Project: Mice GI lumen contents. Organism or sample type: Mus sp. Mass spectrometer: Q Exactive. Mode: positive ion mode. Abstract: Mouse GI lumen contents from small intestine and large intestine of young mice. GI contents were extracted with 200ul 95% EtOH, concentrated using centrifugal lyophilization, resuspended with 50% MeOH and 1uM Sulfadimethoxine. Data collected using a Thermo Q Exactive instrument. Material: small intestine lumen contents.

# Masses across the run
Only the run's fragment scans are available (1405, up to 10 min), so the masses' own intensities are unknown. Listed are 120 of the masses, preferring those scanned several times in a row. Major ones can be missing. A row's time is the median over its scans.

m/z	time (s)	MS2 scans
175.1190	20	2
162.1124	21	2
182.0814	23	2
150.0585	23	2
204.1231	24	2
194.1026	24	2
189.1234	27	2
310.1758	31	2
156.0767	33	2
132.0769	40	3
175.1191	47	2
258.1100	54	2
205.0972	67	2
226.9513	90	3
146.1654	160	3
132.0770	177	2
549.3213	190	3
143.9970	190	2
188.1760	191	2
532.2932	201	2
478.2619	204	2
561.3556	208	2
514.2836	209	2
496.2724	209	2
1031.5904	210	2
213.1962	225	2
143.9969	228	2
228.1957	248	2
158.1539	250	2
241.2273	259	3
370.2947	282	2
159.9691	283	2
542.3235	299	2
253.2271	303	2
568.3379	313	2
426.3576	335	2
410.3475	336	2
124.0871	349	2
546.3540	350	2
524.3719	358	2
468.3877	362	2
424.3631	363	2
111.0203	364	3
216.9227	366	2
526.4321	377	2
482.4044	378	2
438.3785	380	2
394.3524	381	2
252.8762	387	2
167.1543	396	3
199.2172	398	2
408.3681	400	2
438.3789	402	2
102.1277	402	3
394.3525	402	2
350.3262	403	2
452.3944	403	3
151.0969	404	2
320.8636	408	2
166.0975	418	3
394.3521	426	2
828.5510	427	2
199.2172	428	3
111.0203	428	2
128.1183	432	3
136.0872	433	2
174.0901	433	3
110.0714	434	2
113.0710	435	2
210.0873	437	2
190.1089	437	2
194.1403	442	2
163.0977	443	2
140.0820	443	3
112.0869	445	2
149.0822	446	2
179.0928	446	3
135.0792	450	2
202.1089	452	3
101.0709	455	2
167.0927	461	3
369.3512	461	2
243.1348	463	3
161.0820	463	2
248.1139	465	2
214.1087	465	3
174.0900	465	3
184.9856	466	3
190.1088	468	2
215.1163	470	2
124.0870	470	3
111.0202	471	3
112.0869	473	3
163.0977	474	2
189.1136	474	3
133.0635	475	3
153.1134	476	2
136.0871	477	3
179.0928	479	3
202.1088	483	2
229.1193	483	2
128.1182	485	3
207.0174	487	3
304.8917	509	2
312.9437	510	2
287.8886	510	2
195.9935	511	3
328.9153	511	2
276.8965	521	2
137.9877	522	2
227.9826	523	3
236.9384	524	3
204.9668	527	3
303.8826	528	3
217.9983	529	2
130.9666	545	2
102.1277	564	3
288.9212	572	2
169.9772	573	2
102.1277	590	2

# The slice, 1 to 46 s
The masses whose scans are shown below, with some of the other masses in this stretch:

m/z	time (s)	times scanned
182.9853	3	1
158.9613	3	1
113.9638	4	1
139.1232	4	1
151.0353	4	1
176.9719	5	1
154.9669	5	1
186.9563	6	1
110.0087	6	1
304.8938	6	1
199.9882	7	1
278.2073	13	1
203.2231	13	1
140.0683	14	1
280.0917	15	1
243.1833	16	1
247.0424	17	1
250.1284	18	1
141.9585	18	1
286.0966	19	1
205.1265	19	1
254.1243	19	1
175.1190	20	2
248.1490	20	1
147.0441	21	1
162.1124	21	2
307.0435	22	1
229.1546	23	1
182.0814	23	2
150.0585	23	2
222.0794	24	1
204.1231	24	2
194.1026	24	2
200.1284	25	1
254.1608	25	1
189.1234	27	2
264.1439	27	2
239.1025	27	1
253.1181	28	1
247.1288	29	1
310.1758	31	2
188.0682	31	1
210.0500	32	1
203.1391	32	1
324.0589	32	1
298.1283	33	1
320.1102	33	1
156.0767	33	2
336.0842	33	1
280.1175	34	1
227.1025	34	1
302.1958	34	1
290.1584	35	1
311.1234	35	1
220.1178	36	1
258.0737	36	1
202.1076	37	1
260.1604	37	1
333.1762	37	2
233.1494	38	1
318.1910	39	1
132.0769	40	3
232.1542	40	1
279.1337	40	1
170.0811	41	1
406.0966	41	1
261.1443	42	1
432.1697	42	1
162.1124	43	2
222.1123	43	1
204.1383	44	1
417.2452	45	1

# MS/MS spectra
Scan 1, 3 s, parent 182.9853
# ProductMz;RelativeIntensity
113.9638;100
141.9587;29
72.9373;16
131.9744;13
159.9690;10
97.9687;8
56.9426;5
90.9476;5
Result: Likely inorganic or metal-containing ion.

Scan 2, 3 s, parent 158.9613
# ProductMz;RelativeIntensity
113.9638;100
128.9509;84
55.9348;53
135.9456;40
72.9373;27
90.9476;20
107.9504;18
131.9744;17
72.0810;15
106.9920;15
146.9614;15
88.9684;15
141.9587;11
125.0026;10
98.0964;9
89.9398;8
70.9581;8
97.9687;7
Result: Likely inorganic or metal-containing ion.

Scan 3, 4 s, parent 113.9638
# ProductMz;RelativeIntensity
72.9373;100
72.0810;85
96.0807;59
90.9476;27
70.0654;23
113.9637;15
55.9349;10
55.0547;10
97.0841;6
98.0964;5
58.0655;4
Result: Reads as iron adduct ion (FeC2H4NO+). This scan alone may not settle the call.

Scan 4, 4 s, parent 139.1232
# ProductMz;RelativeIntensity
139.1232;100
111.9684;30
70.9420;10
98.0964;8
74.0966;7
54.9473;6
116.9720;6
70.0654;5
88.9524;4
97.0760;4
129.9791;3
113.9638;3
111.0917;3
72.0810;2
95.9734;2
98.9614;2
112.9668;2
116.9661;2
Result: Tentative composition C8H15N2+. The call may need more than this one scan.

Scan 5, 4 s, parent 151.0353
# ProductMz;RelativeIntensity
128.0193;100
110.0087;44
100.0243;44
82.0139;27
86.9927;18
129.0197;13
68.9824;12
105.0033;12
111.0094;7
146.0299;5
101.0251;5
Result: Reads as magnesium adduct ion (MgC5H7N2O2+).

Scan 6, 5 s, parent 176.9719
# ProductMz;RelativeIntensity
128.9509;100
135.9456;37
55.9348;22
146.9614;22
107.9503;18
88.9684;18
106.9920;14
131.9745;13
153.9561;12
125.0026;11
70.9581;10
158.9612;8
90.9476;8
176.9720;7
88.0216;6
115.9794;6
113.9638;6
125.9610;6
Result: Likely inorganic or metal-containing ion.

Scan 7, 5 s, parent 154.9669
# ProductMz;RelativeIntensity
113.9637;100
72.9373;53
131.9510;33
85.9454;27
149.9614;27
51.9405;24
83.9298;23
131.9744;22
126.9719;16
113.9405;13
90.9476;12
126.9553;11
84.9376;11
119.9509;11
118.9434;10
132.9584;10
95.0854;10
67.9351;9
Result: Likely inorganic or metal-containing ion.

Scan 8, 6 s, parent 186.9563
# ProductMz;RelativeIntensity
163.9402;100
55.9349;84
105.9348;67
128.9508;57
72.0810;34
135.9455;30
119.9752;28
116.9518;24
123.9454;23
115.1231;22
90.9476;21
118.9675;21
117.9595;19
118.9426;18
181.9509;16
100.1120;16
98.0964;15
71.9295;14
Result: Likely inorganic or metal-containing ion.

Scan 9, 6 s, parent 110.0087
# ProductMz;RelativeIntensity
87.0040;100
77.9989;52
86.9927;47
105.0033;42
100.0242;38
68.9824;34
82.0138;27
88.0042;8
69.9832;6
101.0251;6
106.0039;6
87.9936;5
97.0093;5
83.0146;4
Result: Reads as magnesium adduct ion (MgC3H4NO2+).

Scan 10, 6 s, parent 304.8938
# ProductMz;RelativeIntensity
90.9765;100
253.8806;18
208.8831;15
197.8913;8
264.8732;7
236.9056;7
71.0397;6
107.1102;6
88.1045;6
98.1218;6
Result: Likely inorganic or metal-containing ion.

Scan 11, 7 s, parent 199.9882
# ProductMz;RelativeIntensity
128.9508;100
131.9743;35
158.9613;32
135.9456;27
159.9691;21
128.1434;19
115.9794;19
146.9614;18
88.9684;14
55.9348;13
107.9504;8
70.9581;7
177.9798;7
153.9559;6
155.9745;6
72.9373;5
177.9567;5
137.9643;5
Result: Likely inorganic or metal-containing ion.

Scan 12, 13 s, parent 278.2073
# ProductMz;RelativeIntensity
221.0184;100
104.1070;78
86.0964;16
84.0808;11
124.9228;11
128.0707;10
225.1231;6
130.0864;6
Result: Tentative composition C12H28N3O4+. This ion alone may not settle the call. Much of the strong signal is not assigned to this ion.

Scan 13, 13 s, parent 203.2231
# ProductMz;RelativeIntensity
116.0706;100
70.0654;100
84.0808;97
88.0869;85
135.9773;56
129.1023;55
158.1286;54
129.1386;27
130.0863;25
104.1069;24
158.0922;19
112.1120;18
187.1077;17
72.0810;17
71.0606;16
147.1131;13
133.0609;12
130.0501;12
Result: Composition C10H27N4+; not identified further.

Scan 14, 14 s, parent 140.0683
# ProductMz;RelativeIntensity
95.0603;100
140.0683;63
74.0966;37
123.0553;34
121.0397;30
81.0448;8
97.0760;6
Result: Composition C5H11NNaO2+; not identified further. This ion alone may not settle the call. Much of the strong signal is not assigned to this ion.

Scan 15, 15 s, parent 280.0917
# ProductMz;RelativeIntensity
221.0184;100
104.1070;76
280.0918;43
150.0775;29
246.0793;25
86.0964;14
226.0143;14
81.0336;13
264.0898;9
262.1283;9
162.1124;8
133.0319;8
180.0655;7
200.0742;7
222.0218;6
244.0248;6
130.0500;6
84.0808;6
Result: [M+Na]+ of C8H20NO6P, probably Glycero-3-phosphocholine, C[N+](C)(C)CCOP(=O)([O-])OCC(O)CO.
Possible structures for C8H20NO6P [M+Na]+ (probability): Glycero-3-phosphocholine, C[N+](C)(C)CCOP(=O)([O-])OCC(O)CO, p=0.76; beta-glycerylphosphocholine, C[N+](C)(C)CCOP(=O)([O-])OC(CO)CO, p=0.06; other, p=0.18
Peak assignments: m/z 81.0336 C5H5O+; m/z 84.0808 C5H10N+; m/z 86.0964 C5H12N+; m/z 104.1070 C5H14NO+ choline; m/z 130.0500 C5H8NO3+; m/z 162.1124 C7H16NO3+; m/z 221.0184 C5H11NaO6P+ from *CCOP(=O)([O-])OCC(O)CO; m/z 280.0918 precursor

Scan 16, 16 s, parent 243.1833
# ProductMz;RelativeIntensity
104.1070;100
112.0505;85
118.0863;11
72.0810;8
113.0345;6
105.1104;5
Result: Fragments with one fitting formula: 118.0863 C5H12NO2+, 113.0345 C4H5N2O2+, 112.0505 C4H6N3O+, 104.1070 C5H14NO+, 72.0810 C4H10N+. Commonly read as 104.1070 (choline), though other structures fit.

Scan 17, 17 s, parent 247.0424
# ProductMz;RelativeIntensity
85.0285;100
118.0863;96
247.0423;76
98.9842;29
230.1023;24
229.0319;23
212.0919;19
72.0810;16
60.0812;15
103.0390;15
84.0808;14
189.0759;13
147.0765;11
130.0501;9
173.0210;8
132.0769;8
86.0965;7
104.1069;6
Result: Precursor loses H2O to 229.0319. Fragments with one fitting formula: 103.0390 C4H7O3+, 85.0285 C4H5O2+. Commonly read as 85.0285 (the acylcarnitine marker), though other structures fit.

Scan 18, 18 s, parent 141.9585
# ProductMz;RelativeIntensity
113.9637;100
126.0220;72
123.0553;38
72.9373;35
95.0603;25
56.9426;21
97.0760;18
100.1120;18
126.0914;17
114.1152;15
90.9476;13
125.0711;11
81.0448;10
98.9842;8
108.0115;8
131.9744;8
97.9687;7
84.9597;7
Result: Reads as iron adduct ion (FeC3H4NO2+).

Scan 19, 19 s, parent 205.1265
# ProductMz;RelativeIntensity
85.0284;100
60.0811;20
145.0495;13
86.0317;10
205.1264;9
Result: Composition C9H18NO4+; not identified further. What was isolated is the M+1 isotope of that ion.

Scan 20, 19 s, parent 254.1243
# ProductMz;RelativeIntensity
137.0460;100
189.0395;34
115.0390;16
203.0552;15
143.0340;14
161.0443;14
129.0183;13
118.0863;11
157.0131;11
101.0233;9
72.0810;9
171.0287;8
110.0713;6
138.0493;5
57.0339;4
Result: [M+NH4]+ of C10H12N4O3; best candidate, uncertain: Didanosine, O=c1nc[nH]c2c1ncn2C1CCC(CO)O1.
Possible structures for C10H12N4O3 [M+NH4]+ (probability): Didanosine, O=c1nc[nH]c2c1ncn2C1CCC(CO)O1, p=0.53; other, p=0.47
Peak assignments: m/z 57.0339 C3H5O+; m/z 72.0810 C4H10N+; m/z 101.0233 C4H5O3+; m/z 110.0713 C5H8N3+; m/z 115.0390 C5H7O3+; m/z 118.0863 C5H12NO2+; m/z 137.0460 C5H5N4O+

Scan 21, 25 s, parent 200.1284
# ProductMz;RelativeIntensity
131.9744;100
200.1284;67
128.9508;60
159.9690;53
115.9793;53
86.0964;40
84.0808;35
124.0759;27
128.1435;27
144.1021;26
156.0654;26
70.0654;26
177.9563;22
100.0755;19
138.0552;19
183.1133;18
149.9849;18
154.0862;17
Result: Composition C10H18NO3+; not identified further. Possibly formed in the source. Much of the strong signal is not assigned to this ion.

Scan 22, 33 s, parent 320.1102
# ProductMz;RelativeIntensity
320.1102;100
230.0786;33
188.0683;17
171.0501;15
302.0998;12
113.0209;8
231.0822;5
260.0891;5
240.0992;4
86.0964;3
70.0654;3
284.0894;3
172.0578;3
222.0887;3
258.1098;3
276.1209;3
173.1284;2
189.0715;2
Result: [M+Na]+ of C14H19NO6; best candidate, uncertain: O=C(O)C(Cc1ccccc1)NCC(=O)C(O)C(O)CO. Class: Carboxylic acids and derivatives.
Possible structures for C14H19NO6 [M+Na]+ (probability): O=C(O)C(Cc1ccccc1)NCC(=O)C(O)C(O)CO, p=0.69; O=C(O)C(Cc1ccccc1)NC1OC(CO)C(O)C1O, p=0.03; O=C(O)C(Cc1ccccc1)NCC1(O)OCC(O)C1O, p=0.03; other, p=0.25
Peak assignments: m/z 70.0654 C4H8N+; m/z 86.0964 C5H12N+; m/z 113.0209 C3H6NaO3+; m/z 172.0578 C5H11NNaO4+; m/z 188.0683 C9H11NNaO2+; m/z 230.0786 C11H13NNaO3+; m/z 240.0992 C13H15NNaO2+; m/z 258.1098 C13H17NNaO3+; m/z 260.0891 C12H15NNaO4+; m/z 276.1209 C13H19NNaO4+; m/z 302.0998 C14H17NNaO5+; m/z 320.1102 precursor

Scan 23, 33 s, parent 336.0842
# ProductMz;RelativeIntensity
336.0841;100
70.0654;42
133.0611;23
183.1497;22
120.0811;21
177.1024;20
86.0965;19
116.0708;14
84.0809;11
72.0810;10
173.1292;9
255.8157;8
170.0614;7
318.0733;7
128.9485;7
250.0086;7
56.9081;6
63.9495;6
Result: Appears at about the same time as scan 22, and the two masses fit one molecule, C14H19NO6, as [M+Na]+ there and [M+K]+ here. The ion is then C14H19KNO6+.
Peak assignments: m/z 70.0654 C4H8N+; m/z 72.0810 C4H10N+; m/z 84.0809 C5H10N+; m/z 86.0965 C5H12N+; m/z 116.0708 C5H10NO2+; m/z 120.0811 C8H10N+; m/z 318.0733 C14H17KNO5+; m/z 336.0841 precursor

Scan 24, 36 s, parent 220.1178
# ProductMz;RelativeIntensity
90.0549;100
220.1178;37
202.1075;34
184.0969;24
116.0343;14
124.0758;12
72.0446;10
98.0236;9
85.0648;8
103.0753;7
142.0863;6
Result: [M+H]+, C9H17NO5, CC(C)(CO)C(O)C(=O)NCCC(=O)O, pantothenic acid [level 2] No standard was run, so an isomer is possible.
Peak assignments: m/z 72.0446 C3H6NO+; m/z 85.0648 C5H9O+; m/z 90.0549 C3H8NO2+; m/z 98.0236 C4H4NO2+; m/z 103.0753 C5H11O2+ from *C(O)C(C)(C)CO; m/z 116.0343 C4H6NO3+ from *C(=O)NCCC(=O)O; m/z 124.0758 C7H10NO+; m/z 142.0863 C7H12NO2+; m/z 184.0969 C9H14NO3+; m/z 202.1075 C9H16NO4+; m/z 220.1178 precursor

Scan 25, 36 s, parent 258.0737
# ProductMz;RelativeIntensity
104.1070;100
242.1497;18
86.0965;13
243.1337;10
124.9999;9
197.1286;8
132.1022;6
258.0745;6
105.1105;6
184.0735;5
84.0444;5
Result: Comes out with scan 24, and the two masses fit one molecule, C9H17NO5, as [M+H]+ there and [M+K]+ here. [M+K]+ of C9H17NO5, probably pantothenic acid, CC(C)(CO)C(O)C(=O)NCCC(=O)O. This ion alone may not settle the call.
Peak assignments: m/z 84.0444 C4H6NO+; m/z 86.0965 C5H12N+; m/z 104.1070 C5H14NO+; m/z 124.9999 C4H6KO2+; m/z 132.1022 C6H14NO2+; m/z 258.0745 precursor

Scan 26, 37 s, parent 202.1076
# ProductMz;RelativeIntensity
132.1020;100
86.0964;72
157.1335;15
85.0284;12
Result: Appears at about the same time as scan 24, and together they fit one molecule, C9H17NO5, as [M+H]+ there and [M+H-H2O]+ here. The ion is then C9H16NO4+.
Peak assignments: m/z 85.0284 C4H5O2+; m/z 86.0964 C5H12N+; m/z 132.1020 C6H14NO2+

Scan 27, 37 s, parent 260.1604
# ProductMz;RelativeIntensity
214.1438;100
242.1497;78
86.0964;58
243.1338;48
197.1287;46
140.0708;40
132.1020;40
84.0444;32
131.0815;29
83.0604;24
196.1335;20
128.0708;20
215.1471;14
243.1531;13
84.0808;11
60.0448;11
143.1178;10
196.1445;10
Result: C11H22N3O4+; most likely C11H21N3O4 as [M+H]+. No structure assigned.
Peak assignments: m/z 60.0448 C2H6NO+; m/z 83.0604 C4H7N2+; m/z 84.0444 C4H6NO+; m/z 84.0808 C5H10N+; m/z 86.0964 C5H12N+; m/z 128.0708 C6H10NO2+; m/z 131.0815 C5H11N2O2+; m/z 132.1020 C6H14NO2+; m/z 140.0708 C7H10NO2+; m/z 143.1178 C7H15N2O+; m/z 196.1445 C10H18N3O+; m/z 197.1287 C10H17N2O2+; m/z 242.1497 C11H20N3O3+; m/z 243.1338 C11H19N2O4+

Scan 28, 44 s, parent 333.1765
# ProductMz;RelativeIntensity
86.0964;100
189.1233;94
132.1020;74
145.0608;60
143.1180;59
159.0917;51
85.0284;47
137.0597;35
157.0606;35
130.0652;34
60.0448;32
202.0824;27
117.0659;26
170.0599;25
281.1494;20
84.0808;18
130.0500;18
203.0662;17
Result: C13H25N4O6+; most likely C13H24N4O6 as [M+H]+. No structure assigned. Class: Polypeptides.
Possible structures for C13H24N4O6 [M+H]+ (probability): Gly-Ser-Gly-Leu, CC(C)CC(NC(=O)CNC(=O)C(CO)NC(=O)CN)C(=O)O, p=0.11; CC(C)CC(NC(=O)CNC(=O)CNC(=O)C(N)CO)C(=O)O (in silico), p=0.11; CCC(C)C(NC(=O)CNC(=O)CNC(=O)C(N)CO)C(=O)O (in silico), p=0.06; other, p=0.72
Peak assignments: m/z 60.0448 C2H6NO+; m/z 84.0808 C5H10N+; m/z 85.0284 C4H5O2+; m/z 86.0964 C5H12N+; m/z 117.0659 C4H9N2O2+; m/z 130.0500 C5H8NO3+; m/z 130.0652 C9H8N+; m/z 132.1020 C6H14NO2+; m/z 137.0597 C8H9O2+; m/z 143.1180 C7H15N2O+; m/z 145.0608 C5H9N2O3+; m/z 157.0606 C6H9N2O3+; m/z 159.0917 C10H11N2+; m/z 170.0599 C11H8NO+; m/z 189.1233 C8H17N2O3+; m/z 202.0824 C7H12N3O4+; m/z 203.0662 C7H11N2O5+

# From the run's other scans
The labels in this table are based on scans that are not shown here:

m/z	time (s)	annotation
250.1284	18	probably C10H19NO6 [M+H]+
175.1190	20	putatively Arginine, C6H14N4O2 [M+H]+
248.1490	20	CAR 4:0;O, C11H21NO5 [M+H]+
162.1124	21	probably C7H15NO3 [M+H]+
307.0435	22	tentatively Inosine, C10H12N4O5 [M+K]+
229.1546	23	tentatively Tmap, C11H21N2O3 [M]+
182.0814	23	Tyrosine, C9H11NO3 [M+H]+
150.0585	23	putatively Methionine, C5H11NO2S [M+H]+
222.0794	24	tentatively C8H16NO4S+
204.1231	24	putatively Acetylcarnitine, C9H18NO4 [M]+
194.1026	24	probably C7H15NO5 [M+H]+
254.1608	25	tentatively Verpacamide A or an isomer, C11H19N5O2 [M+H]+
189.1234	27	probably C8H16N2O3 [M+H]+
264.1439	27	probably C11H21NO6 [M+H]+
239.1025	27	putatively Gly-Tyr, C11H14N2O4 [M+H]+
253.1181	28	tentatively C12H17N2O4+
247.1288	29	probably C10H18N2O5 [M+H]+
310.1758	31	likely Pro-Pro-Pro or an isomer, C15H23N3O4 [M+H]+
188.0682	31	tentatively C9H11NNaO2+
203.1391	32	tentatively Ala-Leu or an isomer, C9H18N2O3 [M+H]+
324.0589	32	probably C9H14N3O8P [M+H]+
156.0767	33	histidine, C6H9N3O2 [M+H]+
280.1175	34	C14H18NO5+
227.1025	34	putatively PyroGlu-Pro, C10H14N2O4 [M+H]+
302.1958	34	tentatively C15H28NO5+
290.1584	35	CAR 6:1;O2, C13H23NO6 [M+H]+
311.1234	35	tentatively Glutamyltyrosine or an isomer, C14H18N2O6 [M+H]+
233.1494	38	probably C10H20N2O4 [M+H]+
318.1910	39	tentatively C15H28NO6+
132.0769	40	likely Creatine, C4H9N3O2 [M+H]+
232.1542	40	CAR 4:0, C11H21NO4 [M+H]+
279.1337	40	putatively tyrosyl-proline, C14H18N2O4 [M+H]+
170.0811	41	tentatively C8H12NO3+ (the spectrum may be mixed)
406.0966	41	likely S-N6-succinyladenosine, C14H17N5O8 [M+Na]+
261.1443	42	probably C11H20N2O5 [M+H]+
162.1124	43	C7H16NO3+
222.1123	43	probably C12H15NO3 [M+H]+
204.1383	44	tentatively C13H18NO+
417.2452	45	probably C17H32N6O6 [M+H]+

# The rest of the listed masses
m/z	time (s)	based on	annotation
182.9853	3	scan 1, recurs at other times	probably an inorganic or metal-containing ion (perhaps background, or a peak's tail)
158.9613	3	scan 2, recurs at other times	probably an inorganic or metal-containing ion (perhaps background, or a peak's tail)
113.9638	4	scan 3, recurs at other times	probably an iron adduct ion (perhaps background, or a peak's tail)
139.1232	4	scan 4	tentatively C8H15N2+
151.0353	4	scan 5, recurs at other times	probably a magnesium adduct ion (perhaps background, or a peak's tail)
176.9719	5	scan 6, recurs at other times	probably an inorganic or metal-containing ion (perhaps background, or a peak's tail)
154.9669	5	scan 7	probably an inorganic or metal-containing ion
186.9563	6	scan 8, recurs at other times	probably an inorganic or metal-containing ion (perhaps background, or a peak's tail)
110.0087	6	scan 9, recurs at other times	probably a magnesium adduct ion (perhaps background, or a peak's tail)
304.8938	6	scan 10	probably an inorganic or metal-containing ion
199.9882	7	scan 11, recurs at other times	probably an inorganic or metal-containing ion (perhaps background, or a peak's tail)
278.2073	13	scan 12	tentatively C12H28N3O4+ (the spectrum may be mixed)
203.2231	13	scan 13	probably C10H27N4+
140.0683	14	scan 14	probably C5H11NNaO2+ (the spectrum may be mixed)
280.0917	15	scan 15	likely Glycero-3-phosphocholine, C8H20NO6P [M+Na]+
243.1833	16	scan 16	no label
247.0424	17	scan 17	no label
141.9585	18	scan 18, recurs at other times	probably an iron adduct ion (perhaps background, or a peak's tail)
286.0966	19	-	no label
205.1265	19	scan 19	perhaps an isotope peak of C9H18NO4+
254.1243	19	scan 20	tentatively Didanosine, C10H12N4O3 [M+NH4]+
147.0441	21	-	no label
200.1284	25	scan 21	probably C10H18NO3+ (the spectrum may be mixed)
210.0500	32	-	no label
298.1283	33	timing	probably [M+H]+ of the molecule that gives 320.1102 (tentatively O=C(O)C(Cc1ccccc1)NCC(=O)C(O)C(O)CO)
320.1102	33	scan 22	tentatively O=C(O)C(Cc1ccccc1)NCC(=O)C(O)C(O)CO, C14H19NO6 [M+Na]+
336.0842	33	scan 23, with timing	probably [M+K]+ of the molecule that gives 320.1102 (tentatively O=C(O)C(Cc1ccccc1)NCC(=O)C(O)C(O)CO)
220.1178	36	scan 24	putatively pantothenic acid, C9H17NO5 [M+H]+
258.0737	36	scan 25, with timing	probably [M+K]+ of the molecule that gives 220.1178 (putatively pantothenic acid)
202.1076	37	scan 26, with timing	probably [M+H-H2O]+ of the molecule that gives 220.1178 (putatively pantothenic acid)
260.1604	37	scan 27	probably C11H21N3O4 [M+H]+
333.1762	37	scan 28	probably C13H24N4O6 [M+H]+
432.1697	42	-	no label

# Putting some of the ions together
- At 33 s, 3 masses probably come from one molecule, tentatively O=C(O)C(Cc1ccccc1)NCC(=O)C(O)C(O)CO (C14H19NO6): 320.1102 [M+Na]+, 298.1283 [M+H]+ and 336.0842 [M+K]+.
- At 36 s, 3 masses probably come from one molecule, putatively pantothenic acid (C9H17NO5): 220.1178 [M+H]+, 258.0737 [M+K]+ and 202.1076 [M+H-H2O]+.